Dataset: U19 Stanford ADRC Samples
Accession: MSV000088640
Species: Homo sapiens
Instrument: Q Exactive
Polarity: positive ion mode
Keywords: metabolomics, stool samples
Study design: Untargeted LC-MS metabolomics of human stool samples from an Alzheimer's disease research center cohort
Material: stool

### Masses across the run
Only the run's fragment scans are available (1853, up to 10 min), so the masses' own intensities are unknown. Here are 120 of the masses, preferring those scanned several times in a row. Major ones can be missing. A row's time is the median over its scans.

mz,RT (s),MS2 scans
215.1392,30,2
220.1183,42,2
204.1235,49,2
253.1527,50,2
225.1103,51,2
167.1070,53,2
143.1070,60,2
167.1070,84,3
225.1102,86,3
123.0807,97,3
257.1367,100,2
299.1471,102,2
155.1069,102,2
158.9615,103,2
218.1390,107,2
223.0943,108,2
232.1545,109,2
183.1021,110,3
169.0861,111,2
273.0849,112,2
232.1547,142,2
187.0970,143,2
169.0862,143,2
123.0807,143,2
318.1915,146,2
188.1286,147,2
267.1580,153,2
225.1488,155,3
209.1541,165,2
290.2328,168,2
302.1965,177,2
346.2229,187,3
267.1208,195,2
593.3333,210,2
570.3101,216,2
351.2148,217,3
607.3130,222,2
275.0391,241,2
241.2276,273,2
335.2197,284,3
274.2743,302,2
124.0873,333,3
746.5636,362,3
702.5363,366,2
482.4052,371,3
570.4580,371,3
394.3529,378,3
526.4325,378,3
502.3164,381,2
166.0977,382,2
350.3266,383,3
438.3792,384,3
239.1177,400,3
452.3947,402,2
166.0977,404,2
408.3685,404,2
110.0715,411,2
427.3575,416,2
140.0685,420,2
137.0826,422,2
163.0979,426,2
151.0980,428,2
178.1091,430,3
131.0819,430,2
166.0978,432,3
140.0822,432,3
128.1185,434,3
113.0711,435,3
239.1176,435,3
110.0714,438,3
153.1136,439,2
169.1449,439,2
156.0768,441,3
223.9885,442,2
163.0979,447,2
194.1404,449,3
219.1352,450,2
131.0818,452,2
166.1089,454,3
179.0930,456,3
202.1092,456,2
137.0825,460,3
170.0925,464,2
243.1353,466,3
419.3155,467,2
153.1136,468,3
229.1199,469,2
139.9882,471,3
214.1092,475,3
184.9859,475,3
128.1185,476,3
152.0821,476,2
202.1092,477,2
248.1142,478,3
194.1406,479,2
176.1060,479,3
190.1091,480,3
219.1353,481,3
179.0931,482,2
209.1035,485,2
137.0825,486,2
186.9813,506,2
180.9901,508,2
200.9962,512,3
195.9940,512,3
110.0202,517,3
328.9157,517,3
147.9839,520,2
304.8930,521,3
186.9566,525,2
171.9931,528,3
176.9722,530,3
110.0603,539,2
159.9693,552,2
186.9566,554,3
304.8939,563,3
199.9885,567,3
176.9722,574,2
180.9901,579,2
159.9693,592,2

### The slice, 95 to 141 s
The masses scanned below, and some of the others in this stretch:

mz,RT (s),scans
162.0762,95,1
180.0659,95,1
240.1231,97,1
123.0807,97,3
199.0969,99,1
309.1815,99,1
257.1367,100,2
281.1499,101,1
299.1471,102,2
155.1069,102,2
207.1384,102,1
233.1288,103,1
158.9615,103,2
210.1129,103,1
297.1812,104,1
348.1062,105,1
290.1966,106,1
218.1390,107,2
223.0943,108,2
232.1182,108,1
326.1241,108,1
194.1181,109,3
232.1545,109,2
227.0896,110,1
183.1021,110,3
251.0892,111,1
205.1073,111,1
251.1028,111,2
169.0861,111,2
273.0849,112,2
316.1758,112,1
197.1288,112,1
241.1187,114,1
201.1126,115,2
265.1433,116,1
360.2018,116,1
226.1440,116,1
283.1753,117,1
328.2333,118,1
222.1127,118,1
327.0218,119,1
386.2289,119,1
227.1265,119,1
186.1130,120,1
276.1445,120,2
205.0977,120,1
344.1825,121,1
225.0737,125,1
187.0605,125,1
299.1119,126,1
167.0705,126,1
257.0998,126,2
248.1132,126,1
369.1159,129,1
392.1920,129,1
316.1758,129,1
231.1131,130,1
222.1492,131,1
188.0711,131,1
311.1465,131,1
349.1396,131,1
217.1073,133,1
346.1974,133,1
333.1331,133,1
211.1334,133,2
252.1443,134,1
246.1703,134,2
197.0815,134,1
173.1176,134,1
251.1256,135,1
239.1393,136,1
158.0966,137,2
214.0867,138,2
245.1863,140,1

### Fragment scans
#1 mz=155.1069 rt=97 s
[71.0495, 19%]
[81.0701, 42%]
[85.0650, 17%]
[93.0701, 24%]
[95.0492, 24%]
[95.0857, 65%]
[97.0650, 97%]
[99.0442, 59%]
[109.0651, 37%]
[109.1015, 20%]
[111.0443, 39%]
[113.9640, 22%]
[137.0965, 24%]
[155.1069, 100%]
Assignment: The ion is C9H15O2+. (p = 1.00).
Annotated peaks:
155.1069 C9H15O2+ (precursor)
137.0965 C9H13O+ (H2O lost)
111.0443 C6H7O2+ (C3H8 lost)
109.1015 C8H13+ (CH2O2 lost)
109.0651 C7H9O+ (C2H6O lost)
99.0442 C5H7O2+ (C4H8 lost)
97.0650 C6H9O+ (C3H6O lost)
95.0857 C7H11+ (C2H4O2 lost)
95.0492 C6H7O+ (C3H8O lost)
93.0701 C7H9+ (C2H6O2 lost)
85.0650 C5H9O+ (C4H6O lost)
81.0701 C6H9+ (C3H6O2 lost)
71.0495 C4H7O+ (C5H8O lost)

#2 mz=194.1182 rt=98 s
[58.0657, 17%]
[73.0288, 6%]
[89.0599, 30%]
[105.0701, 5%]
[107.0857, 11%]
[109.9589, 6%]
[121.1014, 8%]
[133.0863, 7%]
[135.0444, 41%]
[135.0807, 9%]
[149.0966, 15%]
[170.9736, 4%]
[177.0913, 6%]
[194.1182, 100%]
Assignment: The ion is C11H16NO2+. (p = 0.96).
Annotated peaks:
194.1182 C11H16NO2+ (precursor)
177.0913 C11H13O2+ (NH3 lost)
149.0966 C10H13O+ (CH3NO lost)
135.0807 C9H11O+ (C2H5NO lost)
135.0444 C8H7O2+ (C3H9N lost)
121.1014 C9H13+ (C2H3NO2 lost)
107.0857 C8H11+ (C3H5NO2 lost)
105.0701 C8H9+ (C3H7NO2 lost)
73.0288 C3H5O2+
58.0657 C3H8N+

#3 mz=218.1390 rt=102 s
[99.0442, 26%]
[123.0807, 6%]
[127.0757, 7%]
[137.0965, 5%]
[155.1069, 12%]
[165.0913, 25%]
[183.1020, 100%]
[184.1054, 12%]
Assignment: C10H20NO4+; most likely C10H16O4 as [M+NH4]+. No structure assigned. (p = 0.99).
Possible structures for C10H16O4 [M+NH4]+ (probability):
6,9-dioxo-decanoic acid, CC(=O)CCC(=O)CCCCC(=O)O 18%
none of these 82%
Annotated peaks:
183.1020 C10H15O3+ (H2O + NH3 lost)
165.0913 C10H13O2+ (2 H2O + NH3 lost)
155.1069 C9H15O2+ (CH5NO2 lost)
137.0965 C9H13O+
127.0757 C7H11O2+ (C3H9NO2 lost)
123.0807 C8H11O+
99.0442 C5H7O2+

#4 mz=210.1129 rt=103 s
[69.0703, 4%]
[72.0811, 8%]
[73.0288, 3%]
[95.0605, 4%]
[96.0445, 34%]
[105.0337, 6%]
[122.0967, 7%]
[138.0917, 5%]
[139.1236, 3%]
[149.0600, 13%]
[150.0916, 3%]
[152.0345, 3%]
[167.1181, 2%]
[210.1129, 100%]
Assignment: The ion is C11H16NO3+. (p = 0.98).
Annotated peaks:
210.1129 C11H16NO3+ (precursor)
152.0345 C7H6NO3+ (C4H10 lost)
150.0916 C9H12NO+ (C2H4O2 lost)
149.0600 C9H9O2+ (C2H7NO lost)
138.0917 C8H12NO+ (C3H4O2 lost)
122.0967 C8H12N+ (C3H4O3 lost)
105.0337 C7H5O+
96.0445 C5H6NO+
73.0288 C3H5O2+
72.0811 C4H10N+
69.0703 C5H9+

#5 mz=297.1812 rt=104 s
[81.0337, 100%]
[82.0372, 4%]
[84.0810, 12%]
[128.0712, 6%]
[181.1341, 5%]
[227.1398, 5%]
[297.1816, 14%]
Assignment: The ion is C15H25N2O4+. (p = 0.99).
Possible structures for C15H24N2O4 [M+H]+ (probability):
CCCC(=O)NC(CCCCNCc1ccco1)C(=O)O (in silico) 14%
none of these 86%
Annotated peaks:
297.1816 C15H25N2O4+ (precursor)
227.1398 C11H19N2O3+ (C4H6O lost)
181.1341 C10H17N2O+
128.0712 C6H10NO2+
84.0810 C5H10N+
81.0337 C5H5O+

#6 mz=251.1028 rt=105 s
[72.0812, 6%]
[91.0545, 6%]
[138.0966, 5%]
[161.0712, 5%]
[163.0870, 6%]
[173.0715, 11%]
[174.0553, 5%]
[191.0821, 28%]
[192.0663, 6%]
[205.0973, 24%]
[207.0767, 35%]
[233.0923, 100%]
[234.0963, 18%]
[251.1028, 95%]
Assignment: The ion is C12H15N2O4+. (p = 0.99).
Annotated peaks:
251.1028 C12H15N2O4+ (precursor)
233.0923 C12H13N2O3+ (H2O lost)
207.0767 C10H11N2O3+ (C2H4O lost)
205.0973 C11H13N2O2+ (CH2O2 lost)
192.0663 C10H10NO3+ (C2H5NO lost)
191.0821 C10H11N2O2+ (C2H4O2 lost)
174.0553 C10H8NO2+ (C2H7NO2 lost)
173.0715 C10H9N2O+ (C2H6O3 lost)
163.0870 C9H11N2O+ (C3H4O3 lost)
161.0712 C9H9N2O+ (C3H6O3 lost)
91.0545 C7H7+
72.0812 C4H10N+

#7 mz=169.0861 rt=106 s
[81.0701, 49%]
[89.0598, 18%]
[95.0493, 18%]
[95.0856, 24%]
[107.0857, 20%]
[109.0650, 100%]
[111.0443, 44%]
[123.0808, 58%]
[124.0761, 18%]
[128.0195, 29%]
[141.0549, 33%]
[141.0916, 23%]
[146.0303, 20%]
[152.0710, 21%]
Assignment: The ion is C9H13O3+. (p = 1.00).
Annotated peaks:
141.0916 C8H13O2+ (CO lost)
141.0549 C7H9O3+ (C2H4 lost)
123.0808 C8H11O+ (CH2O2 lost)
111.0443 C6H7O2+ (C3H6O lost)
109.0650 C7H9O+ (C2H4O2 lost)
107.0857 C8H11+ (CH2O3 lost)
95.0856 C7H11+ (C2H2O3 lost)
95.0493 C6H7O+ (C3H6O2 lost)
89.0598 C4H9O2+ (C5H4O lost)
81.0701 C6H9+ (C3H4O3 lost)

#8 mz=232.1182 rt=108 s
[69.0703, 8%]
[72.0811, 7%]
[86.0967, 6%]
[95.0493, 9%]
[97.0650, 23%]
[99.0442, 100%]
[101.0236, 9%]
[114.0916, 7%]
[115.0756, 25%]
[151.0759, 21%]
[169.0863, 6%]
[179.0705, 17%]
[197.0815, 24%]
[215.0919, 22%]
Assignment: The ion is C10H18NO5+. (p = 1.00).
Annotated peaks:
215.0919 C10H15O5+ (NH3 lost)
197.0815 C10H13O4+ (H2O + NH3 lost)
179.0705 C10H11O3+ (2 H2O + NH3 lost)
169.0863 C9H13O3+ (CH5NO2 lost)
151.0759 C9H11O2+
115.0756 C6H11O2+
101.0236 C4H5O3+
99.0442 C5H7O2+
97.0650 C6H9O+
95.0493 C6H7O+
69.0703 C5H9+

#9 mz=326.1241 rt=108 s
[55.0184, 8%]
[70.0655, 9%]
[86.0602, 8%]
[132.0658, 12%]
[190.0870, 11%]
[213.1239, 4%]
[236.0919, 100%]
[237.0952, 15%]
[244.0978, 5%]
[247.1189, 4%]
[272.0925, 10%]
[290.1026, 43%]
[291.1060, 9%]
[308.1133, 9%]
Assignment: C15H20NO7+; most likely C15H19NO7 as [M+H]+. No structure assigned. (p = 0.71).
Possible structures for C15H19NO7 [M+H]+ (probability):
O=C(O)C(Cc1ccccc1)N=CC1(O)OCC(O)C(O)C1O 16%
O=C(O)CCCC(NC(Cc1ccc(O)cc1)C(=O)O)C(=O)O 3%
none of these 81%
Annotated peaks:
308.1133 C15H18NO6+ (H2O lost)
290.1026 C15H16NO5+ (2 H2O lost)
272.0925 C15H14NO4+ (3 H2O lost)
244.0978 C14H14NO3+
236.0919 C12H14NO4+ (C3H6O3 lost)
190.0870 C11H12NO2+
132.0658 C5H10NO3+
86.0602 C4H8NO+
70.0655 C4H8N+
55.0184 C3H3O+

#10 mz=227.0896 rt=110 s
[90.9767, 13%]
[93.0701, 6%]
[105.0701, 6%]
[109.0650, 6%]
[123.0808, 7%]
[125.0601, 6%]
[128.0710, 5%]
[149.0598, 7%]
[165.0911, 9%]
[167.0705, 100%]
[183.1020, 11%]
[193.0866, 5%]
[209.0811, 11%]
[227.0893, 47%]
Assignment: C9H16NaO5+; most likely C9H16O5 as [M+Na]+. No structure assigned. Another ion of the same compound would help confirm this. (p = 0.92).
Annotated peaks:
227.0893 C9H16NaO5+ (precursor)
167.0705 C9H11O3+
149.0598 C9H9O2+
125.0601 C7H9O2+
123.0808 C8H11O+
109.0650 C7H9O+
105.0701 C8H9+
93.0701 C7H9+

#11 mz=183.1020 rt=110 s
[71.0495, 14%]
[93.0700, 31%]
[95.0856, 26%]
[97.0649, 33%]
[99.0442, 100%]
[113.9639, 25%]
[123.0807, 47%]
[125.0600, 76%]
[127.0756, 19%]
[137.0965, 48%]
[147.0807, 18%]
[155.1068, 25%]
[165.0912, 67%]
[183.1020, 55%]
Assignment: Comes out with scan 3, and together they fit one molecule, C10H16O4, as [M+NH4]+ there and [M+H-H2O]+ here. That would make the ion C10H15O3+.
Annotated peaks:
183.1020 C10H15O3+ (precursor)
165.0912 C10H13O2+ (H2O lost)
155.1068 C9H15O2+ (CO lost)
147.0807 C10H11O+ (2 H2O lost)
137.0965 C9H13O+ (CH2O2 lost)
127.0756 C7H11O2+ (C3H4O lost)
125.0600 C7H9O2+ (C3H6O lost)
123.0807 C8H11O+ (C2H4O2 lost)
99.0442 C5H7O2+ (C5H8O lost)
97.0649 C6H9O+ (C4H6O2 lost)
95.0856 C7H11+ (C3H4O3 lost)
93.0700 C7H9+ (C3H6O3 lost)
71.0495 C4H7O+

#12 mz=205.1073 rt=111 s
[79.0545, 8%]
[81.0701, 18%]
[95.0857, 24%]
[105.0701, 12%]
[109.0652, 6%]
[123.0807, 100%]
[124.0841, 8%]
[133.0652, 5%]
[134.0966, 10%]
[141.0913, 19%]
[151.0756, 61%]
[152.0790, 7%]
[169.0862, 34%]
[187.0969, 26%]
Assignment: Comes out with scan 10, and the two masses fit one molecule, C9H16O5, as [M+Na]+ there and [M+H]+ here. That would make the ion C9H17O5+.
Annotated peaks:
187.0969 C9H15O4+ (H2O lost)
169.0862 C9H13O3+ (2 H2O lost)
151.0756 C9H11O2+ (3 H2O lost)
141.0913 C8H13O2+ (CH2O2 + H2O lost)
133.0652 C9H9O+
123.0807 C8H11O+
109.0652 C7H9O+
105.0701 C8H9+
95.0857 C7H11+
81.0701 C6H9+
79.0545 C6H7+

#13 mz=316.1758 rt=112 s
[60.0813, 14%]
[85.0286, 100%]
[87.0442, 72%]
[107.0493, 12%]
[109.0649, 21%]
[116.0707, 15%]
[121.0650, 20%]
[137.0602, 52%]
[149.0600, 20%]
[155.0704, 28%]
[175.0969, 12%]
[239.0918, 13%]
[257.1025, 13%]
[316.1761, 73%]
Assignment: acylcarnitine; CAR 8:2;O2; C15H25NO6; [M+H]+.
Annotated peaks:
316.1761 C15H26NO6+ (precursor)
257.1025 C12H17O6+ (C3H9N lost)
239.0918 C12H15O5+
175.0969 C8H15O4+
155.0704 C8H11O3+
149.0600 C9H9O2+
137.0602 C8H9O2+
121.0650 C8H9O+
116.0707 C5H10NO2+
109.0649 C7H9O+
107.0493 C7H7O+
87.0442 C4H7O2+
85.0286 C4H5O2+
60.0813 C3H10N+

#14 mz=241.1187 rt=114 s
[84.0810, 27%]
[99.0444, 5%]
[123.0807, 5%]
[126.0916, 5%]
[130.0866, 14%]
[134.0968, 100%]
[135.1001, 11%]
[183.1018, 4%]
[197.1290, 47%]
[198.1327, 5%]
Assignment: C11H17N2O4+; most likely C11H16N2O4 as [M+H]+. No structure assigned. (p = 0.88).
Possible structures for C11H16N2O4 [M+H]+ (probability):
NC(CCCCn1cccc1C(=O)O)C(=O)O (in silico) 12%
none of these 88%
Annotated peaks:
197.1290 C10H17N2O2+ (CO2 lost)
183.1018 C10H15O3+ (CH2N2O lost)
134.0968 C9H12N+
130.0866 C6H12NO2+
126.0916 C7H12NO+
123.0807 C8H11O+
99.0444 C5H7O2+
84.0810 C5H10N+

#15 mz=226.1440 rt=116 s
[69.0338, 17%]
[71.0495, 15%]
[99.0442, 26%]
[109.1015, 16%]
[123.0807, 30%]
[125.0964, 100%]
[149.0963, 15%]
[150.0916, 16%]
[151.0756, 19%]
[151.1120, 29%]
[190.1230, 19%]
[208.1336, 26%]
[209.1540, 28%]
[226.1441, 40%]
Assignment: The ion is C12H20NO3+. (p = 0.99).
Annotated peaks:
226.1441 C12H20NO3+ (precursor)
208.1336 C12H18NO2+ (H2O lost)
190.1230 C12H16NO+ (2 H2O lost)
151.1120 C10H15O+ (C2H5NO2 lost)
151.0756 C9H11O2+ (C3H9NO lost)
150.0916 C9H12NO+ (C3H8O2 lost)
149.0963 C10H13O+ (C2H7NO2 lost)
125.0964 C8H13O+
123.0807 C8H11O+
109.1015 C8H13+
99.0442 C5H7O2+
71.0495 C4H7O+
69.0338 C4H5O+

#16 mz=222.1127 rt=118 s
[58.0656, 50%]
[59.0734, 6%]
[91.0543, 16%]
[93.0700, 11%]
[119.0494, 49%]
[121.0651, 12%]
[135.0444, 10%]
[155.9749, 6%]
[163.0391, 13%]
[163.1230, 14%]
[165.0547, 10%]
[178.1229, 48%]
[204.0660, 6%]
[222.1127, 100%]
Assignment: The ion is C12H16NO3+. (p = 1.00).
Annotated peaks:
222.1127 C12H16NO3+ (precursor)
178.1229 C11H16NO+ (CO2 lost)
165.0547 C9H9O3+ (C3H7N lost)
163.0391 C9H7O3+ (C3H9N lost)
135.0444 C8H7O2+ (C4H9NO lost)
121.0651 C8H9O+
119.0494 C8H7O+
93.0700 C7H9+
91.0543 C7H7+
58.0656 C3H8N+

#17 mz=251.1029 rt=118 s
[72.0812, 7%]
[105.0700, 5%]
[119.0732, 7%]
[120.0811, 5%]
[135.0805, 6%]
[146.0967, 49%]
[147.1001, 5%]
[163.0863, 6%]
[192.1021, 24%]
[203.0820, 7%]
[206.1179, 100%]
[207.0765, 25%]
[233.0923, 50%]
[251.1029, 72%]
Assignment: The ion is C12H15N2O4+. (p = 0.99).
Annotated peaks:
251.1029 C12H15N2O4+ (precursor)
233.0923 C12H13N2O3+ (H2O lost)
207.0765 C10H11N2O3+ (C2H4O lost)
203.0820 C11H11N2O2+ (CH4O2 lost)
192.1021 C11H14NO2+ (CHNO2 lost)
163.0863 C9H11N2O+ (C3H4O3 lost)
146.0967 C10H12N+
135.0805 C9H11O+
120.0811 C8H10N+
105.0700 C8H9+
72.0812 C4H10N+

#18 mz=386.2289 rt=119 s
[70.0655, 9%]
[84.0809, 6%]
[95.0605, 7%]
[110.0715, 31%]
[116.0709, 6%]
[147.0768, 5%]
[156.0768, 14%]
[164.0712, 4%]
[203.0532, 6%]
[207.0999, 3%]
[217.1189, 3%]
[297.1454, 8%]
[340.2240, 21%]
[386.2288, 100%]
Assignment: Best ion formula, uncertain: C18H32N3O6+. (p = 0.74).
Annotated peaks:
386.2288 C18H32N3O6+ (precursor)
340.2240 C17H30N3O4+ (CH2O2 lost)
297.1454 C14H21N2O5+ (C4H11NO lost)
217.1189 C9H17N2O4+
207.0999 C10H13N3O2+•
203.0532 C6H9N3O5+•
164.0712 C9H10NO2+
156.0768 C6H10N3O2+
147.0768 C5H11N2O3+
116.0709 C5H10NO2+
110.0715 C5H8N3+
95.0605 C5H7N2+
84.0809 C5H10N+
70.0655 C4H8N+

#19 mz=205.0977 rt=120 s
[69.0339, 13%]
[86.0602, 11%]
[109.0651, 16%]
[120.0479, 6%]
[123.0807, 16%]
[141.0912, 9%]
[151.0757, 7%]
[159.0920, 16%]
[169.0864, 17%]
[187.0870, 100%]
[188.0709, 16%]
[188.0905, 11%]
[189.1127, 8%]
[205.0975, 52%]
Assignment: C11H13N2O2+; most likely C11H12N2O2 as [M+H]+. No structure assigned. (p = 0.76).
Annotated peaks:
205.0975 C11H13N2O2+ (precursor)
188.0709 C11H10NO2+ (NH3 lost)
187.0870 C11H11N2O+ (H2O lost)
159.0920 C10H11N2+ (CH2O2 lost)
151.0757 C9H11O2+ (C2H2N2 lost)
123.0807 C8H11O+ (C3H2N2O lost)
109.0651 C7H9O+ (C4H4N2O lost)
86.0602 C4H8NO+
69.0339 C4H5O+

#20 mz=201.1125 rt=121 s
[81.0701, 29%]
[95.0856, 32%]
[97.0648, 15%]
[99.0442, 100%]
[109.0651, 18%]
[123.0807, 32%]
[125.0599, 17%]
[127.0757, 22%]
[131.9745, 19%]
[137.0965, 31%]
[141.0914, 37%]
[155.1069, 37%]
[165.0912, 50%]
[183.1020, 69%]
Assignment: The ion is best explained as C10H17O4+.
Annotated peaks:
183.1020 C10H15O3+ (H2O lost)
165.0912 C10H13O2+ (2 H2O lost)
155.1069 C9H15O2+ (CH2O2 lost)
141.0914 C8H13O2+ (C2H4O2 lost)
137.0965 C9H13O+ (CH2O2 + H2O lost)
127.0757 C7H11O2+ (C3H6O2 lost)
125.0599 C7H9O2+ (C3H8O2 lost)
123.0807 C8H11O+ (C2H6O3 lost)
109.0651 C7H9O+ (C3H8O3 lost)
99.0442 C5H7O2+
97.0648 C6H9O+
95.0856 C7H11+
81.0701 C6H9+

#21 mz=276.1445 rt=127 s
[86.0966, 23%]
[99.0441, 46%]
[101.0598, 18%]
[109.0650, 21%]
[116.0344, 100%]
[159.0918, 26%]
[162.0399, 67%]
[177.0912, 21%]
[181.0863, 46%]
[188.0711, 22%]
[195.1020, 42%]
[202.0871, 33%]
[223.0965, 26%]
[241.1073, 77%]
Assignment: The ion is C12H22NO6+. (p = 0.93).
Annotated peaks:
241.1073 C12H17O5+ (H2O + NH3 lost)
223.0965 C12H15O4+ (2 H2O + NH3 lost)
195.1020 C11H15O3+
188.0711 C11H10NO2+
181.0863 C10H13O3+
177.0912 C11H13O2+
162.0399 C5H8NO5+
109.0650 C7H9O+
101.0598 C5H9O2+
99.0441 C5H7O2+

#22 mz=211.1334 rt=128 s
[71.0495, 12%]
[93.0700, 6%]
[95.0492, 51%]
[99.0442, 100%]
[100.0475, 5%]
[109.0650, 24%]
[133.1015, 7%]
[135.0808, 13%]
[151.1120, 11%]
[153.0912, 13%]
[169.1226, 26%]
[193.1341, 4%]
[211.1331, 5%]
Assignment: The ion is C12H19O3+. (p = 1.00).
Annotated peaks:
211.1331 C12H19O3+ (precursor)
169.1226 C10H17O2+ (C2H2O lost)
153.0912 C9H13O2+ (C3H6O lost)
151.1120 C10H15O+ (C2H4O2 lost)
135.0808 C9H11O+ (C3H8O2 lost)
133.1015 C10H13+ (C2H6O3 lost)
109.0650 C7H9O+
99.0442 C5H7O2+
95.0492 C6H7O+
93.0700 C7H9+
71.0495 C4H7O+

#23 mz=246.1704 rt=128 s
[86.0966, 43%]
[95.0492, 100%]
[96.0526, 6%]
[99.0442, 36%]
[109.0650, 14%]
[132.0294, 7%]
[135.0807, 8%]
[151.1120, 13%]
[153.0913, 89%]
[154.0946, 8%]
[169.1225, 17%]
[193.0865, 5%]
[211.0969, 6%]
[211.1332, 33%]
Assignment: The ion is C12H24NO4+. (p = 1.00).
Annotated peaks:
211.1332 C12H19O3+ (H2O + NH3 lost)
169.1225 C10H17O2+ (C2H7NO2 lost)
153.0913 C9H13O2+
151.1120 C10H15O+
135.0807 C9H11O+
109.0650 C7H9O+
99.0442 C5H7O2+
95.0492 C6H7O+

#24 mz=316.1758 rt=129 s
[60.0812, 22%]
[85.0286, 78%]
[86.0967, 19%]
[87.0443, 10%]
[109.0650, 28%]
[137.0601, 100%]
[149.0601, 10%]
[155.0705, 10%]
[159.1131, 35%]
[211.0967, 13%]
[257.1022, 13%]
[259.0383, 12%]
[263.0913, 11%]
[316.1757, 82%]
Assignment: Fragments are those of a acylcarnitine. Mass fits CAR 8:2;O2, C15H25NO6, as [M+H]+. Only the carbons, unsaturation and extra oxygens of the chain are known.
Annotated peaks:
316.1757 C15H26NO6+ (precursor)
257.1022 C12H17O6+ (C3H9N lost)
211.0967 C11H15O4+
155.0705 C8H11O3+
149.0601 C9H9O2+
137.0601 C8H9O2+
109.0650 C7H9O+
87.0443 C4H7O2+
86.0967 C5H12N+
85.0286 C4H5O2+
60.0812 C3H10N+

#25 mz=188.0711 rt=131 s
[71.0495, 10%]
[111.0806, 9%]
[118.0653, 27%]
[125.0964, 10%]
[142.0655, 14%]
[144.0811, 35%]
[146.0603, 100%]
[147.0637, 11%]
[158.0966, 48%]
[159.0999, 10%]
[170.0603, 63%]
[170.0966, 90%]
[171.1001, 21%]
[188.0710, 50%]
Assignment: The ion is C11H10NO2+. May be an in-source fragment. (p = 0.99).
Annotated peaks:
188.0710 C11H10NO2+ (precursor)
170.0603 C11H8NO+ (H2O lost)
146.0603 C9H8NO+ (C2H2O lost)
144.0811 C10H10N+ (CO2 lost)
142.0655 C10H8N+ (CH2O2 lost)
118.0653 C8H8N+ (C3H2O2 lost)

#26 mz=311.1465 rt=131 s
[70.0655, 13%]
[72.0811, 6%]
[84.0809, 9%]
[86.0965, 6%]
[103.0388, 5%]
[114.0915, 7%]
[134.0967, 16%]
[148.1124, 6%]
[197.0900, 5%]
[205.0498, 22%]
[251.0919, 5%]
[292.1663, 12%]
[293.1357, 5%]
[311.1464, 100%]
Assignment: Precursor loses H2O to 293.1357. Small ions: 148.1124 C10H14N+, 134.0967 C9H12N+, 114.0915 C6H12NO+, 103.0388 C4H7O3+, 86.0965 C5H12N+, 84.0809 C5H10N+, 72.0811 C4H10N+, 70.0655 C4H8N+.

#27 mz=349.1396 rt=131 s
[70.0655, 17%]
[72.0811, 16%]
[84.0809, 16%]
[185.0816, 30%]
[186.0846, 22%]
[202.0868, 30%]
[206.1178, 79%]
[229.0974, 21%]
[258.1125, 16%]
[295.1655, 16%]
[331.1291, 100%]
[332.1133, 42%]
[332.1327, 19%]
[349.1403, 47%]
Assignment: C17H21N2O6+; most likely C17H20N2O6 as [M+H]+. No structure assigned. (p = 0.88).
Annotated peaks:
349.1403 C17H21N2O6+ (precursor)
332.1133 C17H18NO6+ (NH3 lost)
331.1291 C17H19N2O5+ (H2O lost)
258.1125 C15H16NO3+ (C2H5NO3 lost)
229.0974 C13H13N2O2+
206.1178 C12H16NO2+
202.0868 C12H12NO2+
185.0816 C9H13O4+
84.0809 C5H10N+
72.0811 C4H10N+
70.0655 C4H8N+

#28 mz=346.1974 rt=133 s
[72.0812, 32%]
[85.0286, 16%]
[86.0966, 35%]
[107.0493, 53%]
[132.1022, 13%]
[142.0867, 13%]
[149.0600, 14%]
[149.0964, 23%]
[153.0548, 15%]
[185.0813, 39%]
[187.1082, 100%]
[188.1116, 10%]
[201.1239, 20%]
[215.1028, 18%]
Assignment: C15H28N3O6+; most likely C15H27N3O6 as [M+H]+. No structure assigned. (p = 0.93).
Annotated peaks:
215.1028 C9H15N2O4+
201.1239 C9H17N2O3+
187.1082 C8H15N2O3+
185.0813 C9H13O4+
153.0548 C8H9O3+
149.0964 C10H13O+
149.0600 C9H9O2+
142.0867 C7H12NO2+
132.1022 C6H14NO2+
107.0493 C7H7O+
86.0966 C5H12N+
85.0286 C4H5O2+
72.0812 C4H10N+

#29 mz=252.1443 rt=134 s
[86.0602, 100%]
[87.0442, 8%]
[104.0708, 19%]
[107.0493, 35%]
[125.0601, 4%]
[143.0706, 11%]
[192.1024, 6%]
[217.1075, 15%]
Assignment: The ion is C10H22NO6+. (p = 1.00).
Annotated peaks:
217.1075 C10H17O5+ (H2O + NH3 lost)
143.0706 C7H11O3+
125.0601 C7H9O2+
107.0493 C7H7O+
87.0442 C4H7O2+

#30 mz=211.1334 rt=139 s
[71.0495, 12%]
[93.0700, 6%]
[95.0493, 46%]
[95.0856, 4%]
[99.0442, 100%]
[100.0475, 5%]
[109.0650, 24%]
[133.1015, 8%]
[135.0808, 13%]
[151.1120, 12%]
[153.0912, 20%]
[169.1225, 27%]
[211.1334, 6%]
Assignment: The ion is C12H19O3+. (p = 1.00).
Annotated peaks:
211.1334 C12H19O3+ (precursor)
169.1225 C10H17O2+ (C2H2O lost)
153.0912 C9H13O2+ (C3H6O lost)
151.1120 C10H15O+ (C2H4O2 lost)
135.0808 C9H11O+ (C3H8O2 lost)
133.1015 C10H13+ (C2H6O3 lost)
109.0650 C7H9O+
99.0442 C5H7O2+
95.0856 C7H11+
95.0493 C6H7O+
93.0700 C7H9+
71.0495 C4H7O+

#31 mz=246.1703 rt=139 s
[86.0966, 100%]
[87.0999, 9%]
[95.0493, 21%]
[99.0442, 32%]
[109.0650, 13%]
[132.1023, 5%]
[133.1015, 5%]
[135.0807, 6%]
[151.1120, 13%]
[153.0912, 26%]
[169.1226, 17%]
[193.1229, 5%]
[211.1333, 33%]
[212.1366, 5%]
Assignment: The ion is C12H24NO4+. (p = 1.00).
Annotated peaks:
211.1333 C12H19O3+ (H2O + NH3 lost)
193.1229 C12H17O2+ (2 H2O + NH3 lost)
169.1226 C10H17O2+ (C2H7NO2 lost)
153.0912 C9H13O2+
151.1120 C10H15O+
135.0807 C9H11O+
133.1015 C10H13+
109.0650 C7H9O+
99.0442 C5H7O2+
95.0493 C6H7O+

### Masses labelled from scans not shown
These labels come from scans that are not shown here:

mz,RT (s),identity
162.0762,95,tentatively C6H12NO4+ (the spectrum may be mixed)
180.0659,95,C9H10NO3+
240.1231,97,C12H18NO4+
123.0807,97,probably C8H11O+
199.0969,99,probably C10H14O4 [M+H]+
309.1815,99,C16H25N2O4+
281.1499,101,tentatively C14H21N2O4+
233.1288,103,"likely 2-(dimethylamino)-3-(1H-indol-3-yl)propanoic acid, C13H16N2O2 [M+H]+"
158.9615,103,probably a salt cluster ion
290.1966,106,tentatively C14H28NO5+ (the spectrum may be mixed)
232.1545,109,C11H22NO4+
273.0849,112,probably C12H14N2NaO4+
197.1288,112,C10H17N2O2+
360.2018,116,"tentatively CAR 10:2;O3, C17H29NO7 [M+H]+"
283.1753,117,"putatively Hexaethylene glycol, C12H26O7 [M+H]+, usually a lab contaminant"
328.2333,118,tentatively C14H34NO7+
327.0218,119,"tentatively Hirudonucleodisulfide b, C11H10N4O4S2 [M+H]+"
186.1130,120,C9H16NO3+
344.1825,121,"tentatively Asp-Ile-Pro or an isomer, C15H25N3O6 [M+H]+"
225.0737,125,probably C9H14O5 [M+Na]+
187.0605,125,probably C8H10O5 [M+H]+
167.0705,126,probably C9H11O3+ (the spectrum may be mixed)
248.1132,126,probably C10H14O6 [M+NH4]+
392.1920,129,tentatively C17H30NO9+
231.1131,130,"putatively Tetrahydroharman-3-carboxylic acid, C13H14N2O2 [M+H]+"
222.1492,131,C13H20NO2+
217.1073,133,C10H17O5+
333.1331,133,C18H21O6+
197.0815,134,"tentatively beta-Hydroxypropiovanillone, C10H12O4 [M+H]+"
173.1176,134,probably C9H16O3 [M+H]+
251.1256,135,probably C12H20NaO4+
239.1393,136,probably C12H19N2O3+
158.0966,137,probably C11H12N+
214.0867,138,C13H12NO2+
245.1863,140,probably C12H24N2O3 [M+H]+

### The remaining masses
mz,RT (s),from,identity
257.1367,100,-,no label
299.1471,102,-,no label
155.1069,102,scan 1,C9H15O2+
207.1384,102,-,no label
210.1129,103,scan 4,C11H16NO3+
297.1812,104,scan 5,C15H25N2O4+
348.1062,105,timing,probably [M+Na]+ of the molecule that gives 326.1241 (C15H19NO7)
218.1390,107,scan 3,probably C10H16O4 [M+NH4]+
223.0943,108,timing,probably [M+Na]+ of the molecule that gives 218.1390 (C10H16O4)
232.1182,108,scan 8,C10H18NO5+
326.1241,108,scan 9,probably C15H19NO7 [M+H]+
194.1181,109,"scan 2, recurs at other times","C11H16NO2+ (perhaps background, or a peak's tail)"
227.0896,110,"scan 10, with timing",probably [M+Na]+ of the molecule that gives 205.1073 (C9H16O5)
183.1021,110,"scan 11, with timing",probably [M+H-H2O]+ of the molecule that gives 218.1390 (C10H16O4)
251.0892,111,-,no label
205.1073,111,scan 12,probably C9H16O5 [M+H]+
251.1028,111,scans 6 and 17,C12H15N2O4+
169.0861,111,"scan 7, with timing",probably [M+H-2H2O]+ of the molecule that gives 205.1073 (C9H16O5)
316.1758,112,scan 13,"CAR 8:2;O2, C15H25NO6 [M+H]+"
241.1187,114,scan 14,probably C11H16N2O4 [M+H]+
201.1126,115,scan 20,C10H17O4+
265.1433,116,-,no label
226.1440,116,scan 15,C12H20NO3+
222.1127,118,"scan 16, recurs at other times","C12H16NO3+ (perhaps background, or a peak's tail)"
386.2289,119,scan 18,tentatively C18H32N3O6+
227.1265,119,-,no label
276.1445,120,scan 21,C12H22NO6+
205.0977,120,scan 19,probably C11H12N2O2 [M+H]+
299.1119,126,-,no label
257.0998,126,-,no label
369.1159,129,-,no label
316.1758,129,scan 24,"CAR 8:2;O2, C15H25NO6 [M+H]+"
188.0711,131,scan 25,C11H10NO2+
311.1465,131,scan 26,no label
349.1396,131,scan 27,probably C17H20N2O6 [M+H]+
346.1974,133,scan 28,probably C15H27N3O6 [M+H]+
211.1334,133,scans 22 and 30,C12H19O3+
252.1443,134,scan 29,C10H22NO6+
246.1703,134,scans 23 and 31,C12H24NO4+

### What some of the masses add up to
- At 107 s, 3 masses probably come from one molecule, C10H16O4: 218.1390 [M+NH4]+, 223.0943 [M+Na]+ and 183.1021 [M+H-H2O]+.
- At 108 s, 2 masses probably come from one molecule, C15H19NO7: 326.1241 [M+H]+ and 348.1062 [M+Na]+.
- At 111 s, 3 masses probably come from one molecule, C9H16O5: 205.1073 [M+H]+, 227.0896 [M+Na]+ and 169.0861 [M+H-2H2O]+.